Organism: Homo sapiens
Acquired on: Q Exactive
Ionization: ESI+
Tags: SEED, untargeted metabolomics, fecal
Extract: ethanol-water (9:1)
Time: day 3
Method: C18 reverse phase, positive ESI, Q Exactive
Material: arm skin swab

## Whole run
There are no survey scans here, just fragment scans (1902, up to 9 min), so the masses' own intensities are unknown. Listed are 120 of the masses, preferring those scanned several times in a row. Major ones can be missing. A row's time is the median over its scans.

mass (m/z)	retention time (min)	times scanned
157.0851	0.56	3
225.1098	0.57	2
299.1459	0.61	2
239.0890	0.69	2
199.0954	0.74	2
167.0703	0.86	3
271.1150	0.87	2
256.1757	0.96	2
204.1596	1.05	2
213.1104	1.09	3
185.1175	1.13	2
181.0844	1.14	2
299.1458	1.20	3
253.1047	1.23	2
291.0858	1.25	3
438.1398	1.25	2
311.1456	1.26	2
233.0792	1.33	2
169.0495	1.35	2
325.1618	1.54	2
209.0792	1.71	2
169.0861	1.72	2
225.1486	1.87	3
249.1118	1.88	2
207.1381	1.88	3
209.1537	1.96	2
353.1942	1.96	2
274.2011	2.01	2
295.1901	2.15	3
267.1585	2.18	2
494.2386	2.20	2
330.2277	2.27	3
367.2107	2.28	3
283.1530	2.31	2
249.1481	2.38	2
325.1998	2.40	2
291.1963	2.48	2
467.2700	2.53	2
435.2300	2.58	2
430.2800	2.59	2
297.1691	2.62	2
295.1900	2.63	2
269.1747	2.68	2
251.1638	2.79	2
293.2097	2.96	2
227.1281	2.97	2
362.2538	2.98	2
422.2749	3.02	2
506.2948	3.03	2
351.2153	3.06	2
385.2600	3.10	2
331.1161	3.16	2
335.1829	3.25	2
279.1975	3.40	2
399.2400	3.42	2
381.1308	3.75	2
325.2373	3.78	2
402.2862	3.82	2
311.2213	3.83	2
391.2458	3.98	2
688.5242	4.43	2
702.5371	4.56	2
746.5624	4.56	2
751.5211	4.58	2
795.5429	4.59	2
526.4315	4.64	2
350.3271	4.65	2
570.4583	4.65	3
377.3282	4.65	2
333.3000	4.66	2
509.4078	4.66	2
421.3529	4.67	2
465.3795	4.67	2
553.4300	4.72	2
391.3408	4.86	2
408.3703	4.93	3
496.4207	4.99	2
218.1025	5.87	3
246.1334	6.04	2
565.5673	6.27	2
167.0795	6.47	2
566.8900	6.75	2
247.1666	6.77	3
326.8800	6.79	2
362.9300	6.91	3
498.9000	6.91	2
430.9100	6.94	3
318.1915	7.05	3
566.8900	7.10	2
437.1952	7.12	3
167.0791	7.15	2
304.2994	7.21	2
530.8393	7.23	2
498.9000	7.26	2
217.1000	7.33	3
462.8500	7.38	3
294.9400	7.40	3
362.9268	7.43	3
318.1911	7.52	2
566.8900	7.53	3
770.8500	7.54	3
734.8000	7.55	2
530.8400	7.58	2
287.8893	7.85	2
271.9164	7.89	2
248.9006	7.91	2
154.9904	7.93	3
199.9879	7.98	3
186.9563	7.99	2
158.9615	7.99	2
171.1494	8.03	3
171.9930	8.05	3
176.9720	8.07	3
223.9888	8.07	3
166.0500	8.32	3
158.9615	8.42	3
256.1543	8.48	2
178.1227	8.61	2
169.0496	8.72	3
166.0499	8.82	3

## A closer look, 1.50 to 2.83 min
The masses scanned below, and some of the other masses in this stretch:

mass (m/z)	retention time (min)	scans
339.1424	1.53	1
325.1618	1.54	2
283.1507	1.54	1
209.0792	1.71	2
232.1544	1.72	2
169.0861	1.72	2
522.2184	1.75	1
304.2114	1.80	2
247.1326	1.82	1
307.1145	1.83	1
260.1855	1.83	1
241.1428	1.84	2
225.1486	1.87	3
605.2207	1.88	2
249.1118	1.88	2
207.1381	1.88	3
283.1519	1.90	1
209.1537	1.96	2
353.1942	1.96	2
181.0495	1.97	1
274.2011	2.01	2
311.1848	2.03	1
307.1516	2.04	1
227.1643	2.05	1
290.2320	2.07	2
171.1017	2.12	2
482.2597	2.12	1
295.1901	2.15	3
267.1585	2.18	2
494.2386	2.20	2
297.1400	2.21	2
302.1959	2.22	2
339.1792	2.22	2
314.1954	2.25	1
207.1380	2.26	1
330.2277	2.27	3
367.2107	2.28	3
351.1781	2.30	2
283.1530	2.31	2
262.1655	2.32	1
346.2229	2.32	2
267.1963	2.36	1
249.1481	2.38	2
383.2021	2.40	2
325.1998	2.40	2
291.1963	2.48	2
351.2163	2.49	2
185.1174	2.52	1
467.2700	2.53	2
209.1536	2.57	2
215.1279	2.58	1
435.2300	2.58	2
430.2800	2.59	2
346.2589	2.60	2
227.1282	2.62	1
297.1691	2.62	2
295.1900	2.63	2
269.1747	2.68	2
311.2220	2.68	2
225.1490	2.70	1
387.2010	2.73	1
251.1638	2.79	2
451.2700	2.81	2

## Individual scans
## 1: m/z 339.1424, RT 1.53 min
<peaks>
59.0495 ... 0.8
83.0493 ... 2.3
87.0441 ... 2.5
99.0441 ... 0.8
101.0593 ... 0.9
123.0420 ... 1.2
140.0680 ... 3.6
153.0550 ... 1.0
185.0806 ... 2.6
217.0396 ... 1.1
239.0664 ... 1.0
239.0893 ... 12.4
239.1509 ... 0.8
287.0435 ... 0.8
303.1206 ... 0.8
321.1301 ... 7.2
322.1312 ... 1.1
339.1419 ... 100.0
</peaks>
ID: C15H24NaO7+; most likely C15H24O7 as [M+Na]+. No structure assigned. Estimated probability 0.94.
Peak formulas, by exact mass: 339.1419 precursor | 321.1301 C15H22NaO6+ (loss of H2O) | 239.0893 C10H16NaO5+ | 185.0806 C9H13O4+ | 153.0550 C8H9O3+ | 123.0420 C5H8NaO2+ | 101.0593 C5H9O2+ | 99.0441 C5H7O2+ | 87.0441 C4H7O2+ | 83.0493 C5H7O+ | 59.0495 C3H7O+

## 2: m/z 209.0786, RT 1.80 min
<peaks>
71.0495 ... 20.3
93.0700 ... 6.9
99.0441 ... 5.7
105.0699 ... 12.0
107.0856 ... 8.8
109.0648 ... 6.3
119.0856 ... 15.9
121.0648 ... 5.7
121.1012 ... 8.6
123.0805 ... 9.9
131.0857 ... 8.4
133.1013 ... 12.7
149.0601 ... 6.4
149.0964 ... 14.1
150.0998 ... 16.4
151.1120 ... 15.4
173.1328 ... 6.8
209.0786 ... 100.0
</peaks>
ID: The ion is C9H14NaO4+. This ion alone may not settle the call. Estimated probability 0.93.
Peak formulas, by exact mass: 209.0786 precursor | 149.0601 C9H9O2+ | 121.0648 C8H9O+ | 109.0648 C7H9O+ | 107.0856 C8H11+ | 105.0699 C8H9+ | 99.0441 C5H7O2+ | 93.0700 C7H9+ | 71.0495 C4H7O+

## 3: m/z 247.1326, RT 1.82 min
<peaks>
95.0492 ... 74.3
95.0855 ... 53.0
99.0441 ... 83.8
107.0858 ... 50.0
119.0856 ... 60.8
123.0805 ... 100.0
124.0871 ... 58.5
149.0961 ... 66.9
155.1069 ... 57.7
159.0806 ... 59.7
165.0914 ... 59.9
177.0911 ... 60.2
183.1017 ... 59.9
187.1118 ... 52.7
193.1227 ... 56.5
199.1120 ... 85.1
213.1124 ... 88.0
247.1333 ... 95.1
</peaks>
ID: The ion is C15H19O3+. Estimated probability 1.00.
Peak formulas, by exact mass: 247.1333 precursor | 199.1120 C14H15O+ (loss of CH4O2) | 193.1227 C12H17O2+ (loss of C3H2O) | 187.1118 C13H15O+ (loss of C2H4O2) | 183.1017 C10H15O3+ (loss of C5H4) | 177.0911 C11H13O2+ (loss of C4H6O) | 165.0914 C10H13O2+ (loss of C5H6O) | 159.0806 C11H11O+ (loss of C4H8O2) | 155.1069 C9H15O2+ (loss of C6H4O) | 149.0961 C10H13O+ (loss of C5H6O2) | 119.0856 C9H11+ | 107.0858 C8H11+ | 99.0441 C5H7O2+ | 95.0855 C7H11+ | 95.0492 C6H7O+

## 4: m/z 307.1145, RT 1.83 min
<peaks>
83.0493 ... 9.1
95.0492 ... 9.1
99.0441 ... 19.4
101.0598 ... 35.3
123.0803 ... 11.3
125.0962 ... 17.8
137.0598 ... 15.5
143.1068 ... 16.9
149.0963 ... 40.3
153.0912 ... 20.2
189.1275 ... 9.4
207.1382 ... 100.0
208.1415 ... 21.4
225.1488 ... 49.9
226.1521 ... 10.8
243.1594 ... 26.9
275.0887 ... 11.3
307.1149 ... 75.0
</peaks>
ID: C14H20NaO6+; most likely C14H20O6 as [M+Na]+. No structure assigned. This ion alone may not settle the call. Estimated probability 0.92.
Peak formulas, by exact mass: 307.1149 precursor | 275.0887 C13H16NaO5+ (loss of CH4O) | 189.1275 C13H17O+ | 153.0912 C9H13O2+ | 149.0963 C10H13O+ | 143.1068 C8H15O2+ | 137.0598 C8H9O2+ | 101.0598 C5H9O2+ | 99.0441 C5H7O2+ | 95.0492 C6H7O+ | 83.0493 C5H7O+

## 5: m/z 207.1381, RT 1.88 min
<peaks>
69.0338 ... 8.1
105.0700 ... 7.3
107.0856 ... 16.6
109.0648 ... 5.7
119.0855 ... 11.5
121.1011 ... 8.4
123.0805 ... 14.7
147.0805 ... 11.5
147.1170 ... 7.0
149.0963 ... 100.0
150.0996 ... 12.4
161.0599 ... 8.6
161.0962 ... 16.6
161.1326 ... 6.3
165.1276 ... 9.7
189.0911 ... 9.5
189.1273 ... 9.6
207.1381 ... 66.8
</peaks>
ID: The ion is C13H19O2+. Estimated probability 1.00.
Peak formulas, by exact mass: 207.1381 precursor | 189.1273 C13H17O+ (loss of H2O) | 165.1276 C11H17O+ (loss of C2H2O) | 161.1326 C12H17+ (loss of CH2O2) | 161.0962 C11H13O+ (loss of C2H6O) | 149.0963 C10H13O+ (loss of C3H6O) | 147.1170 C11H15+ (loss of C2H4O2) | 147.0805 C10H11O+ (loss of C3H8O) | 119.0855 C9H11+ (loss of C4H8O2) | 109.0648 C7H9O+ (loss of C6H10O) | 107.0856 C8H11+ | 105.0700 C8H9+ | 69.0338 C4H5O+

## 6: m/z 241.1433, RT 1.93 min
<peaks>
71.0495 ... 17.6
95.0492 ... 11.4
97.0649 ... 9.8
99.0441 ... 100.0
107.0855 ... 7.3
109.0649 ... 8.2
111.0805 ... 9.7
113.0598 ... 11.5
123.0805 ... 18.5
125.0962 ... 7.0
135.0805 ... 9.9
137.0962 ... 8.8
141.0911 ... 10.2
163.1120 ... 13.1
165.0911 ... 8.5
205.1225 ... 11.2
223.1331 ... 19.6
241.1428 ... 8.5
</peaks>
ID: The ion is C13H21O4+. Estimated probability 0.99.
Peak formulas, by exact mass: 241.1428 precursor | 223.1331 C13H19O3+ (loss of H2O) | 205.1225 C13H17O2+ (loss of 2 H2O) | 165.0911 C10H13O2+ (loss of C3H8O2) | 163.1120 C11H15O+ (loss of C2H6O3) | 141.0911 C8H13O2+ | 137.0962 C9H13O+ | 135.0805 C9H11O+ | 113.0598 C6H9O2+ | 111.0805 C7H11O+ | 109.0649 C7H9O+ | 107.0855 C8H11+ | 99.0441 C5H7O2+ | 97.0649 C6H9O+ | 95.0492 C6H7O+ | 71.0495 C4H7O+

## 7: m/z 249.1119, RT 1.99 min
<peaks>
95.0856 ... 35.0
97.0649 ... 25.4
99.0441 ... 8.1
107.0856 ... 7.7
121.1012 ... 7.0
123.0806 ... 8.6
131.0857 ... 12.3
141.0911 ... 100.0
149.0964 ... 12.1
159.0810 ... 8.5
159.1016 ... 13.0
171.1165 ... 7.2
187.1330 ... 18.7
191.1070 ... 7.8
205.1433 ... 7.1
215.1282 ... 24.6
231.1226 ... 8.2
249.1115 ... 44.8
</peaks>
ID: The ion is C14H17O4+. Estimated probability 0.98.
Peak formulas, by exact mass: 249.1115 precursor | 191.1070 C12H15O2+ (loss of C2H2O2) | 171.1165 C13H15+ (loss of CH2O4) | 159.0810 C11H11O+ (loss of C3H6O3) | 149.0964 C10H13O+ | 141.0911 C8H13O2+ | 131.0857 C10H11+ | 107.0856 C8H11+ | 99.0441 C5H7O2+ | 97.0649 C6H9O+ | 95.0856 C7H11+

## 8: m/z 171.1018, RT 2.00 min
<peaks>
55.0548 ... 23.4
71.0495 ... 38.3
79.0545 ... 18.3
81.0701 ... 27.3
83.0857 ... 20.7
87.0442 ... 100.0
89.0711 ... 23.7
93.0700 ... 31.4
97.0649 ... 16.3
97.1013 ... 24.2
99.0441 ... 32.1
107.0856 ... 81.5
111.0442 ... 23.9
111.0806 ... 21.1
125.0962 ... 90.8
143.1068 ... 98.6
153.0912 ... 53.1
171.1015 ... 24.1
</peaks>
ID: The ion is C9H15O3+. Estimated probability 1.00.
Peak formulas, by exact mass: 171.1015 precursor | 153.0912 C9H13O2+ (loss of H2O) | 143.1068 C8H15O2+ (loss of CO) | 111.0806 C7H11O+ (loss of C2H4O2) | 111.0442 C6H7O2+ (loss of C3H8O) | 107.0856 C8H11+ (loss of CH2O2 + H2O) | 99.0441 C5H7O2+ (loss of C4H8O) | 97.1013 C7H13+ (loss of C2H2O3) | 97.0649 C6H9O+ (loss of C3H6O2) | 93.0700 C7H9+ (loss of C2H6O3) | 87.0442 C4H7O2+ (loss of C5H8O) | 83.0857 C6H11+ (loss of C3H4O3) | 81.0701 C6H9+ (loss of C3H6O3) | 79.0545 C6H7+ (loss of C3H8O3) | 71.0495 C4H7O+ | 55.0548 C4H7+

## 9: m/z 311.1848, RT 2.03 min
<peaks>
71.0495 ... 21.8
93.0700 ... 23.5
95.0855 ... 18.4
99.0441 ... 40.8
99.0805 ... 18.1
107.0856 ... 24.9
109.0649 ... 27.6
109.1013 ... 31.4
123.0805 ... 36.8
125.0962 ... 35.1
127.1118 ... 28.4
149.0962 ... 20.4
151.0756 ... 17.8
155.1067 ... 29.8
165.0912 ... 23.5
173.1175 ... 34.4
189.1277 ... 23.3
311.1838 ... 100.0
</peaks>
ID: Best ion formula, uncertain: C17H27O5+. Estimated probability 0.87.
Peak formulas, by exact mass: 311.1838 precursor | 189.1277 C13H17O+ | 173.1175 C9H17O3+ | 165.0912 C10H13O2+ | 155.1067 C9H15O2+ | 151.0756 C9H11O2+ | 149.0962 C10H13O+ | 127.1118 C8H15O+ | 109.1013 C8H13+ | 109.0649 C7H9O+ | 107.0856 C8H11+ | 99.0805 C6H11O+ | 99.0441 C5H7O2+ | 95.0855 C7H11+ | 93.0700 C7H9+ | 71.0495 C4H7O+

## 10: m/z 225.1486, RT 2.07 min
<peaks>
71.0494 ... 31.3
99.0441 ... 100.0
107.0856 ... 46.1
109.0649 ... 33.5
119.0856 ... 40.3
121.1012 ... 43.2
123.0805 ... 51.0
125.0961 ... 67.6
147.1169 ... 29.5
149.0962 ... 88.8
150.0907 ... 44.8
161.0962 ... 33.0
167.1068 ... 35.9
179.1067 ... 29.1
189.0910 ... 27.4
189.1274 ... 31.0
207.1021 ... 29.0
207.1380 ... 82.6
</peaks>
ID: The ion is C13H21O3+. Estimated probability 1.00.
Peak formulas, by exact mass: 207.1380 C13H19O2+ (loss of H2O) | 189.1274 C13H17O+ (loss of 2 H2O) | 179.1067 C11H15O2+ (loss of C2H6O) | 167.1068 C10H15O2+ (loss of C3H6O) | 161.0962 C11H13O+ | 149.0962 C10H13O+ (loss of C3H8O2) | 147.1169 C11H15+ (loss of C2H6O3) | 119.0856 C9H11+ | 109.0649 C7H9O+ | 107.0856 C8H11+ | 99.0441 C5H7O2+ | 71.0494 C4H7O+

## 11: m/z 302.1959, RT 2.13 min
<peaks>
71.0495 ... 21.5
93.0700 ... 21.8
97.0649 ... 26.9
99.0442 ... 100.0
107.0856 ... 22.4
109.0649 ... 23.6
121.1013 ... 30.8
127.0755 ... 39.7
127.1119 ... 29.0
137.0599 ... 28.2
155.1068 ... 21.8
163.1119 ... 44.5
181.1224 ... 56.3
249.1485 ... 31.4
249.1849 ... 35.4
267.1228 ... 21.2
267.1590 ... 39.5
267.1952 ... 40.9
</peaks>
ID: C15H28NO5+; most likely C15H24O5 as [M+NH4]+. No structure assigned. Estimated probability 0.92.
Peak formulas, by exact mass: 267.1590 C15H23O4+ (loss of H2O + NH3) | 249.1485 C15H21O3+ (loss of 2 H2O + NH3) | 181.1224 C11H17O2+ | 163.1119 C11H15O+ | 155.1068 C9H15O2+ | 137.0599 C8H9O2+ | 127.1119 C8H15O+ | 127.0755 C7H11O2+ | 109.0649 C7H9O+ | 107.0856 C8H11+ | 99.0442 C5H7O2+ | 97.0649 C6H9O+ | 93.0700 C7H9+ | 71.0495 C4H7O+

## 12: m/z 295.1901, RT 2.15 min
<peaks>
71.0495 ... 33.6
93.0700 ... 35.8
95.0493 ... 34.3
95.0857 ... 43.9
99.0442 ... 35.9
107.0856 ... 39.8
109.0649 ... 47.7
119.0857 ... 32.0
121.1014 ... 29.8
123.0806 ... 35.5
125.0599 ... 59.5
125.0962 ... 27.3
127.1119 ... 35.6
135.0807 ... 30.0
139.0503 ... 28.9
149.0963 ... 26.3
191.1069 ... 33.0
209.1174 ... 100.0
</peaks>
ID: C17H27O4+; most likely C17H26O4 as [M+H]+. No structure assigned. Estimated probability 0.80.
Peak formulas, by exact mass: 209.1174 C12H17O3+ (loss of C5H10O) | 191.1069 C12H15O2+ | 149.0963 C10H13O+ | 135.0807 C9H11O+ | 127.1119 C8H15O+ | 125.0599 C7H9O2+ | 119.0857 C9H11+ | 109.0649 C7H9O+ | 107.0856 C8H11+ | 99.0442 C5H7O2+ | 95.0857 C7H11+ | 95.0493 C6H7O+ | 93.0700 C7H9+ | 71.0495 C4H7O+

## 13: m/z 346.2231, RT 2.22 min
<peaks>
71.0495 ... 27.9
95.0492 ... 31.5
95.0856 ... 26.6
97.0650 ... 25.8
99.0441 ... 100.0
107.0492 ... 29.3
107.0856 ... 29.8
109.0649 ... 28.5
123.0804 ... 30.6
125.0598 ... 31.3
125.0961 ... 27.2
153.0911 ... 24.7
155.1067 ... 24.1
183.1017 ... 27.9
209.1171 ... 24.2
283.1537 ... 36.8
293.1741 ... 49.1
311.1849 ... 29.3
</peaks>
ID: C17H32NO6+; most likely C17H28O6 as [M+NH4]+. No structure assigned. Estimated probability 0.94.
Peak formulas, by exact mass: 311.1849 C17H27O5+ (loss of H2O + NH3) | 293.1741 C17H25O4+ (loss of 2 H2O + NH3) | 283.1537 C15H23O5+ | 183.1017 C10H15O3+ | 155.1067 C9H15O2+ | 153.0911 C9H13O2+ | 125.0598 C7H9O2+ | 109.0649 C7H9O+ | 107.0856 C8H11+ | 107.0492 C7H7O+ | 99.0441 C5H7O2+ | 97.0650 C6H9O+ | 95.0856 C7H11+ | 95.0492 C6H7O+ | 71.0495 C4H7O+

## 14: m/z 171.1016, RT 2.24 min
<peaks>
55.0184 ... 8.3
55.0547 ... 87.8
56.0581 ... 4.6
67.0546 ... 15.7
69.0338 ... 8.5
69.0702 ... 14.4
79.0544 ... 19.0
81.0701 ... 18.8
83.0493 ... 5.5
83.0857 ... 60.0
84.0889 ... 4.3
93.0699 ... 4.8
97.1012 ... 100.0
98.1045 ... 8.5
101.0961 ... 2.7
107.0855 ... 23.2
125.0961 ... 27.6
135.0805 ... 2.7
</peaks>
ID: The ion is C9H15O3+. Estimated probability 1.00.
Peak formulas, by exact mass: 107.0855 C8H11+ (loss of CH2O2 + H2O) | 97.1012 C7H13+ (loss of C2H2O3) | 93.0699 C7H9+ (loss of C2H6O3) | 83.0857 C6H11+ (loss of C3H4O3) | 83.0493 C5H7O+ (loss of C4H8O2) | 81.0701 C6H9+ (loss of C3H6O3) | 79.0544 C6H7+ (loss of C3H8O3) | 69.0702 C5H9+ | 69.0338 C4H5O+ | 67.0546 C5H7+ | 55.0547 C4H7+ | 55.0184 C3H3O+

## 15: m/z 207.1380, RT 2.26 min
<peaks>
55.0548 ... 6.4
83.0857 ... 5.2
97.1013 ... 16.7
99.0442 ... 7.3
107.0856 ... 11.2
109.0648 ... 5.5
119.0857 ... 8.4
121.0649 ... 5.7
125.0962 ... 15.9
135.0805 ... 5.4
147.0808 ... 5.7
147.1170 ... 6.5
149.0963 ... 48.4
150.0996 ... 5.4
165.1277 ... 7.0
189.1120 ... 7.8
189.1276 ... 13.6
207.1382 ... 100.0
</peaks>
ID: The ion is C13H19O2+. Estimated probability 1.00.
Peak formulas, by exact mass: 207.1382 precursor | 189.1276 C13H17O+ (loss of H2O) | 165.1277 C11H17O+ (loss of C2H2O) | 149.0963 C10H13O+ (loss of C3H6O) | 147.1170 C11H15+ (loss of C2H4O2) | 147.0808 C10H11O+ (loss of C3H8O) | 135.0805 C9H11O+ (loss of C4H8O) | 121.0649 C8H9O+ (loss of C5H10O) | 119.0857 C9H11+ (loss of C4H8O2) | 109.0648 C7H9O+ (loss of C6H10O) | 107.0856 C8H11+ | 99.0442 C5H7O2+ | 97.1013 C7H13+ | 83.0857 C6H11+ | 55.0548 C4H7+

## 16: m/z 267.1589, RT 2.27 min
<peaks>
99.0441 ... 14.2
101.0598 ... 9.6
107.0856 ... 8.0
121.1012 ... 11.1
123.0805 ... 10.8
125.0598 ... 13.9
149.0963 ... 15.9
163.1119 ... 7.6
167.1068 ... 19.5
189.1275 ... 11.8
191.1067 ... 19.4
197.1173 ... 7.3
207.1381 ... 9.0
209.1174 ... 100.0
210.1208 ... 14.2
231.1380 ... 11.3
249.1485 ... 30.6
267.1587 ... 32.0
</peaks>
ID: Elutes with scan 11, and the two masses fit one molecule, C15H24O5, as [M+NH4]+ there and [M+H-H2O]+ here. That would make the ion C15H23O4+.
Peak formulas, by exact mass: 267.1587 precursor | 249.1485 C15H21O3+ (loss of H2O) | 231.1380 C15H19O2+ (loss of 2 H2O) | 209.1174 C12H17O3+ (loss of C3H6O) | 207.1381 C13H19O2+ (loss of C2H4O2) | 197.1173 C11H17O3+ (loss of C4H6O) | 191.1067 C12H15O2+ (loss of C3H8O2) | 189.1275 C13H17O+ (loss of C2H6O3) | 167.1068 C10H15O2+ | 163.1119 C11H15O+ | 149.0963 C10H13O+ | 125.0598 C7H9O2+ | 107.0856 C8H11+ | 101.0598 C5H9O2+ | 99.0441 C5H7O2+

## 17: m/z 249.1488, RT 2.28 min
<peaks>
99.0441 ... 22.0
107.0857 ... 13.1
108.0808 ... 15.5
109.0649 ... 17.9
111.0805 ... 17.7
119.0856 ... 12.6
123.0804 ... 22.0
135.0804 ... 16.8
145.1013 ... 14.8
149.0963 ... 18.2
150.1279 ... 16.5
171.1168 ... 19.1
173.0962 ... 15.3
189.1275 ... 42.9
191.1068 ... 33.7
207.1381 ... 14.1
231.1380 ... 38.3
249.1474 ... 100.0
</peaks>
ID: The ion is C15H21O3+. Estimated probability 1.00.
Peak formulas, by exact mass: 249.1474 precursor | 231.1380 C15H19O2+ (loss of H2O) | 207.1381 C13H19O2+ (loss of C2H2O) | 191.1068 C12H15O2+ (loss of C3H6O) | 189.1275 C13H17O+ (loss of C2H4O2) | 173.0962 C12H13O+ (loss of C3H8O2) | 171.1168 C13H15+ (loss of C2H6O3) | 149.0963 C10H13O+ | 145.1013 C11H13+ | 135.0804 C9H11O+ | 119.0856 C9H11+ | 111.0805 C7H11O+ | 109.0649 C7H9O+ | 107.0857 C8H11+ | 99.0441 C5H7O2+

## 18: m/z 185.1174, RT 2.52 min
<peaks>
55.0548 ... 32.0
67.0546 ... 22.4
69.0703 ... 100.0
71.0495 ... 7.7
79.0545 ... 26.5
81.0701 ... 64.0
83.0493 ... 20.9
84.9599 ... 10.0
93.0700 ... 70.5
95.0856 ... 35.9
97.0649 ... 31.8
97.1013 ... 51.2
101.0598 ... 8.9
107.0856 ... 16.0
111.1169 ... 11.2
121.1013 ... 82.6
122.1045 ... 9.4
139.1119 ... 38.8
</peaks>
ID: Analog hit: 10-Methoxy-10-oxodecanoic acid | COC(=O)CCCCCCCCC(=O)O | [M+H-H2O]+ | delta -14.0157 | -CH2. Ion formula C10H17O3+. The scaffold is a hypothesis.
Peak formulas, by exact mass: 139.1119 C9H15O+ (loss of CH2O2) | 111.1169 C8H15+ (loss of C2H2O3) | 107.0856 C8H11+ (loss of C2H6O3) | 97.1013 C7H13+ (loss of C3H4O3) | 97.0649 C6H9O+ (loss of C4H8O2) | 95.0856 C7H11+ (loss of C3H6O3) | 93.0700 C7H9+ (loss of C3H8O3) | 83.0493 C5H7O+ | 81.0701 C6H9+ | 79.0545 C6H7+ | 71.0495 C4H7O+ | 69.0703 C5H9+ | 67.0546 C5H7+ | 55.0548 C4H7+

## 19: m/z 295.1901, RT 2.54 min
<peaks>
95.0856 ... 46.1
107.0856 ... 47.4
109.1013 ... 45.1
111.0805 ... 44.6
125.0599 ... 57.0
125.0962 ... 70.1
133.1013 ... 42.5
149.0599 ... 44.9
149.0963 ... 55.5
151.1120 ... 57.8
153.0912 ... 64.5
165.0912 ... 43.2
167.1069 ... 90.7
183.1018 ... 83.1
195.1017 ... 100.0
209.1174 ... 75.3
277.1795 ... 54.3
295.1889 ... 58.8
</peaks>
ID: The ion is C17H27O4+. Estimated probability 0.99.
Peak formulas, by exact mass: 295.1889 precursor | 277.1795 C17H25O3+ (loss of H2O) | 209.1174 C12H17O3+ (loss of C5H10O) | 195.1017 C11H15O3+ | 183.1018 C10H15O3+ | 167.1069 C10H15O2+ | 165.0912 C10H13O2+ | 153.0912 C9H13O2+ | 151.1120 C10H15O+ | 149.0963 C10H13O+ | 149.0599 C9H9O2+ | 133.1013 C10H13+ | 125.0599 C7H9O2+ | 111.0805 C7H11O+ | 109.1013 C8H13+ | 107.0856 C8H11+ | 95.0856 C7H11+

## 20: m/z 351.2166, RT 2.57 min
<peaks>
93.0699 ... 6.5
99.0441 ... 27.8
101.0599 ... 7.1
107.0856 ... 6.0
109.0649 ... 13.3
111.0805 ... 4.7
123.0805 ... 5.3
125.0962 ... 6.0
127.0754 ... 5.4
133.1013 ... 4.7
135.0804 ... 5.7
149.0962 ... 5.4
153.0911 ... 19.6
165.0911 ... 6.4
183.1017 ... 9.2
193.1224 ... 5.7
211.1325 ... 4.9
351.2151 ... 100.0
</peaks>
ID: The ion is C20H31O5+. Estimated probability 1.00.
Peak formulas, by exact mass: 351.2151 precursor | 211.1325 C12H19O3+ | 193.1224 C12H17O2+ | 183.1017 C10H15O3+ | 165.0911 C10H13O2+ | 153.0911 C9H13O2+ | 149.0962 C10H13O+ | 135.0804 C9H11O+ | 133.1013 C10H13+ | 127.0754 C7H11O2+ | 111.0805 C7H11O+ | 109.0649 C7H9O+ | 107.0856 C8H11+ | 101.0599 C5H9O2+ | 99.0441 C5H7O2+ | 93.0699 C7H9+

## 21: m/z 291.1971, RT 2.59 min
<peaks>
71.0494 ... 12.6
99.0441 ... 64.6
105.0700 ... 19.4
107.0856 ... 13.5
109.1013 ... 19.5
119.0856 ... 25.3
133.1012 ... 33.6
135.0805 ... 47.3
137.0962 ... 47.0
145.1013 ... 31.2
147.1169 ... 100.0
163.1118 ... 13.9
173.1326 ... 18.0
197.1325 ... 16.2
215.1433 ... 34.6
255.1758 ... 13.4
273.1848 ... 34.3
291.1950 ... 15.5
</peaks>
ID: The ion is C18H27O3+. Estimated probability 1.00.
Peak formulas, by exact mass: 291.1950 precursor | 273.1848 C18H25O2+ (loss of H2O) | 255.1758 C18H23O+ (loss of 2 H2O) | 215.1433 C15H19O+ (loss of C3H8O2) | 197.1325 C15H17+ | 173.1326 C13H17+ | 163.1118 C11H15O+ | 147.1169 C11H15+ | 145.1013 C11H13+ | 137.0962 C9H13O+ | 135.0805 C9H11O+ | 133.1012 C10H13+ | 119.0856 C9H11+ | 109.1013 C8H13+ | 107.0856 C8H11+ | 105.0700 C8H9+ | 99.0441 C5H7O2+ | 71.0494 C4H7O+

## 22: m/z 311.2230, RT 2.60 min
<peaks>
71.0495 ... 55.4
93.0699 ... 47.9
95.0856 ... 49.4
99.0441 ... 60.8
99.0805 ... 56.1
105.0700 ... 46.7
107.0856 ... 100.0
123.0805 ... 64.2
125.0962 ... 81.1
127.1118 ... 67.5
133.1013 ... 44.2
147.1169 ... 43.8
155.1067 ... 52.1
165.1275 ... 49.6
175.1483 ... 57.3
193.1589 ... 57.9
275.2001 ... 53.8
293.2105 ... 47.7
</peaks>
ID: The ion is C18H31O4+. Estimated probability 1.00.
Peak formulas, by exact mass: 293.2105 C18H29O3+ (loss of H2O) | 275.2001 C18H27O2+ (loss of 2 H2O) | 193.1589 C13H21O+ | 175.1483 C13H19+ | 165.1275 C11H17O+ | 155.1067 C9H15O2+ | 147.1169 C11H15+ | 133.1013 C10H13+ | 127.1118 C8H15O+ | 107.0856 C8H11+ | 105.0700 C8H9+ | 99.0805 C6H11O+ | 99.0441 C5H7O2+ | 95.0856 C7H11+ | 93.0699 C7H9+ | 71.0495 C4H7O+

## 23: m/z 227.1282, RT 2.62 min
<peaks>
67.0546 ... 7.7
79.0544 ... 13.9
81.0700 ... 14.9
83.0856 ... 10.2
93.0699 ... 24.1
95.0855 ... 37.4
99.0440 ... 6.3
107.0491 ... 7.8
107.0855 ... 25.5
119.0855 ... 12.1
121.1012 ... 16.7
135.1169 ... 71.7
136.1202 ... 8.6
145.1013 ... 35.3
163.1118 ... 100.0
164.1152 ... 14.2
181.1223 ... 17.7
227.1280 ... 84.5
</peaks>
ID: The ion is C12H19O4+. Estimated probability 1.00.
Peak formulas, by exact mass: 227.1280 precursor | 181.1223 C11H17O2+ (loss of CH2O2) | 163.1118 C11H15O+ (loss of CH2O2 + H2O) | 145.1013 C11H13+ | 135.1169 C10H15+ (loss of C2H4O4) | 119.0855 C9H11+ | 107.0855 C8H11+ | 107.0491 C7H7O+ | 99.0440 C5H7O2+ | 95.0855 C7H11+ | 93.0699 C7H9+ | 83.0856 C6H11+ | 81.0700 C6H9+ | 79.0544 C6H7+ | 67.0546 C5H7+

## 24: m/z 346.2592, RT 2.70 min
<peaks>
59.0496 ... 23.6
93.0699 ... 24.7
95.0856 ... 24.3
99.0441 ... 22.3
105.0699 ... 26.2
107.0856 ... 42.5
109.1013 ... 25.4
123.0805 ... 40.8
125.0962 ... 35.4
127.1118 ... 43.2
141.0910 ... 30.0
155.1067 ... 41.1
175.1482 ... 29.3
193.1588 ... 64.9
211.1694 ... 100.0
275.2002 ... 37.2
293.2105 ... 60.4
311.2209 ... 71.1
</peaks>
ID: C18H36NO5+; most likely C18H32O5 as [M+NH4]+. No structure assigned. Estimated probability 0.92.
Peak formulas, by exact mass: 311.2209 C18H31O4+ (loss of H2O + NH3) | 293.2105 C18H29O3+ (loss of 2 H2O + NH3) | 275.2002 C18H27O2+ | 211.1694 C13H23O2+ | 175.1482 C13H19+ | 155.1067 C9H15O2+ | 141.0910 C8H13O2+ | 127.1118 C8H15O+ | 109.1013 C8H13+ | 107.0856 C8H11+ | 105.0699 C8H9+ | 99.0441 C5H7O2+ | 95.0856 C7H11+ | 93.0699 C7H9+ | 59.0496 C3H7O+

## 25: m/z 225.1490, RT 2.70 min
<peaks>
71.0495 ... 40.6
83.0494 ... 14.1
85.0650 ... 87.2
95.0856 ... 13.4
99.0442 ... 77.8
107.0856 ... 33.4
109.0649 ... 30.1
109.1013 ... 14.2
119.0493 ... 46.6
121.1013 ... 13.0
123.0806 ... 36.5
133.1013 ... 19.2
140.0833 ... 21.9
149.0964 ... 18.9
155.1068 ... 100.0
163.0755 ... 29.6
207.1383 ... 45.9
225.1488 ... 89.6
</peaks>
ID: The ion is C13H21O3+. Estimated probability 1.00.
Peak formulas, by exact mass: 225.1488 precursor | 207.1383 C13H19O2+ (loss of H2O) | 163.0755 C10H11O2+ | 155.1068 C9H15O2+ (loss of C4H6O) | 149.0964 C10H13O+ (loss of C3H8O2) | 133.1013 C10H13+ (loss of C3H8O3) | 119.0493 C8H7O+ | 109.1013 C8H13+ | 109.0649 C7H9O+ | 107.0856 C8H11+ | 99.0442 C5H7O2+ | 95.0856 C7H11+ | 85.0650 C5H9O+ | 83.0494 C5H7O+ | 71.0495 C4H7O+

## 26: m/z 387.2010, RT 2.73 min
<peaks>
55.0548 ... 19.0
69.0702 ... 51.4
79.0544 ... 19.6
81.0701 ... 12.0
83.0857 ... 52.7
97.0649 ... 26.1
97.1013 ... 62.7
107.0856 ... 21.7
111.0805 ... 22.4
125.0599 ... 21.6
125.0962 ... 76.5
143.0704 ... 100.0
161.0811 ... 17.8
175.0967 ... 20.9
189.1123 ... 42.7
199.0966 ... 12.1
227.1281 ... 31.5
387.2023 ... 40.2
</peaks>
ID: The ion is C19H31O8+. Estimated probability 0.96.
Peak formulas, by exact mass: 387.2023 precursor | 227.1281 C12H19O4+ | 199.0966 C10H15O4+ | 189.1123 C9H17O4+ | 175.0967 C8H15O4+ | 161.0811 C7H13O4+ | 143.0704 C7H11O3+ | 125.0599 C7H9O2+ | 111.0805 C7H11O+ | 107.0856 C8H11+ | 97.1013 C7H13+ | 97.0649 C6H9O+ | 83.0857 C6H11+ | 81.0701 C6H9+ | 79.0544 C6H7+ | 69.0702 C5H9+ | 55.0548 C4H7+

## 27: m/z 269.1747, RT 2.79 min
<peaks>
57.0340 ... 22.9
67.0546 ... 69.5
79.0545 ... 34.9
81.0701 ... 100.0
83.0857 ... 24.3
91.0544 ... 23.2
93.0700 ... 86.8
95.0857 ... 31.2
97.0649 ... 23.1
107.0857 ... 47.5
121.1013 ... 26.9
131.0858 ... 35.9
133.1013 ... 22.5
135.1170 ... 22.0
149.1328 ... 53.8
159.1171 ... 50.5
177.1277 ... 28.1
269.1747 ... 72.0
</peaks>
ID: The ion is C15H25O4+. Estimated probability 1.00.
Peak formulas, by exact mass: 269.1747 precursor | 177.1277 C12H17O+ (loss of C3H8O3) | 159.1171 C12H15+ | 149.1328 C11H17+ | 135.1170 C10H15+ | 133.1013 C10H13+ | 131.0858 C10H11+ | 107.0857 C8H11+ | 97.0649 C6H9O+ | 95.0857 C7H11+ | 93.0700 C7H9+ | 91.0544 C7H7+ | 83.0857 C6H11+ | 81.0701 C6H9+ | 79.0545 C6H7+ | 67.0546 C5H7+ | 57.0340 C3H5O+

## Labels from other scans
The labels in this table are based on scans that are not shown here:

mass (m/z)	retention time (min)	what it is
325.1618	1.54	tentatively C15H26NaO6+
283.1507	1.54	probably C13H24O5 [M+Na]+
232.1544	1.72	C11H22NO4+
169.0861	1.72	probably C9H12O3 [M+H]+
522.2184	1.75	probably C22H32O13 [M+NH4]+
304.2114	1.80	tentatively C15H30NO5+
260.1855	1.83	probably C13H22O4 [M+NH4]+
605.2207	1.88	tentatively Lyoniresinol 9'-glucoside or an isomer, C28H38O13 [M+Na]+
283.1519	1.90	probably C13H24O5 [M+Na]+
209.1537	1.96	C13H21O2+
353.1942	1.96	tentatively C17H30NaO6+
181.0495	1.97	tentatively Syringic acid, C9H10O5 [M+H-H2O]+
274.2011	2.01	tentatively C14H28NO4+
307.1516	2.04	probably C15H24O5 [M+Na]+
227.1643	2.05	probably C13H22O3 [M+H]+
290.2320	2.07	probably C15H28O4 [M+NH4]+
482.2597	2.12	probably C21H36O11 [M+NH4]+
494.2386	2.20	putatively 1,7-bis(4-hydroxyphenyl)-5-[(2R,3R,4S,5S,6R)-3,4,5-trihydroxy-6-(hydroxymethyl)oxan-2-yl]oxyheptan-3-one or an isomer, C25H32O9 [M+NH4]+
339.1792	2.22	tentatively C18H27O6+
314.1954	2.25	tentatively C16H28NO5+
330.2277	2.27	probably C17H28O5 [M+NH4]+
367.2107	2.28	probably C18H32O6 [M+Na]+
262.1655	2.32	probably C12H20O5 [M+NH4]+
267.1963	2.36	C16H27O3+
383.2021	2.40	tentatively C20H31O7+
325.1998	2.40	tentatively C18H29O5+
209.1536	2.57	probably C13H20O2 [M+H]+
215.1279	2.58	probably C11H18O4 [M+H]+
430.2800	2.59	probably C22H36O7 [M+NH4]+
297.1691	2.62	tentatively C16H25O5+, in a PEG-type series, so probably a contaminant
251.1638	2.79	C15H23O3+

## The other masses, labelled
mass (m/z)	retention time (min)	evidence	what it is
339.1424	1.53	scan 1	probably C15H24O7 [M+Na]+
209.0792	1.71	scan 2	probably C9H14NaO4+
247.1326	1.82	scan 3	C15H19O3+
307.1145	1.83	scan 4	probably C14H20O6 [M+Na]+
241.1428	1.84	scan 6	C13H21O4+
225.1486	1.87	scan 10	C13H21O3+
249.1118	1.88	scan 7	C14H17O4+
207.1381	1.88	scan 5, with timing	probably [M+H-2H2O]+ of the molecule that gives 260.1855 (C13H22O4)
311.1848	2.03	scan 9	tentatively C17H27O5+
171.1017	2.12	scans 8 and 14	C9H15O3+
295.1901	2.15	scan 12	probably C17H26O4 [M+H]+
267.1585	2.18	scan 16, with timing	probably [M+H-H2O]+ of the molecule that gives 302.1959 (C15H24O5)
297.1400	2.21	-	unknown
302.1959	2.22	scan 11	probably C15H24O5 [M+NH4]+
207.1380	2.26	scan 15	C13H19O2+
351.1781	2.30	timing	probably [M+Na]+ of the molecule that gives 346.2229 (C17H28O6)
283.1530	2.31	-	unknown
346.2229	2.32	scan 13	probably C17H28O6 [M+NH4]+
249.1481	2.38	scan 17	C15H21O3+
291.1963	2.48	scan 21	C18H27O3+
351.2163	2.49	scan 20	C20H31O5+
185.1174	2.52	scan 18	C10H17O3+
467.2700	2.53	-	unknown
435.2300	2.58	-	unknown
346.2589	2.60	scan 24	probably C18H32O5 [M+NH4]+
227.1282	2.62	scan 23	C12H19O4+
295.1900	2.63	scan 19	C17H27O4+
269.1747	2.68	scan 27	C15H25O4+
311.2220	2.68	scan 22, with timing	probably [M+H-H2O]+ of the molecule that gives 346.2589 (C18H32O5)
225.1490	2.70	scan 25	C13H21O3+
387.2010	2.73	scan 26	C19H31O8+
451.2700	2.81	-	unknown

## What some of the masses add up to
- At 1.83 min, 2 masses probably come from one molecule, C13H22O4: 260.1855 [M+NH4]+ and 207.1381 [M+H-2H2O]+.
- At 2.22 min, 2 masses probably come from one molecule, C15H24O5: 302.1959 [M+NH4]+ and 267.1585 [M+H-H2O]+.
- At 2.32 min, 2 masses probably come from one molecule, C17H28O6: 346.2229 [M+NH4]+ and 351.1781 [M+Na]+.
- At 2.60 min, 2 masses probably come from one molecule, C18H32O5: 346.2589 [M+NH4]+ and 311.2220 [M+H-H2O]+.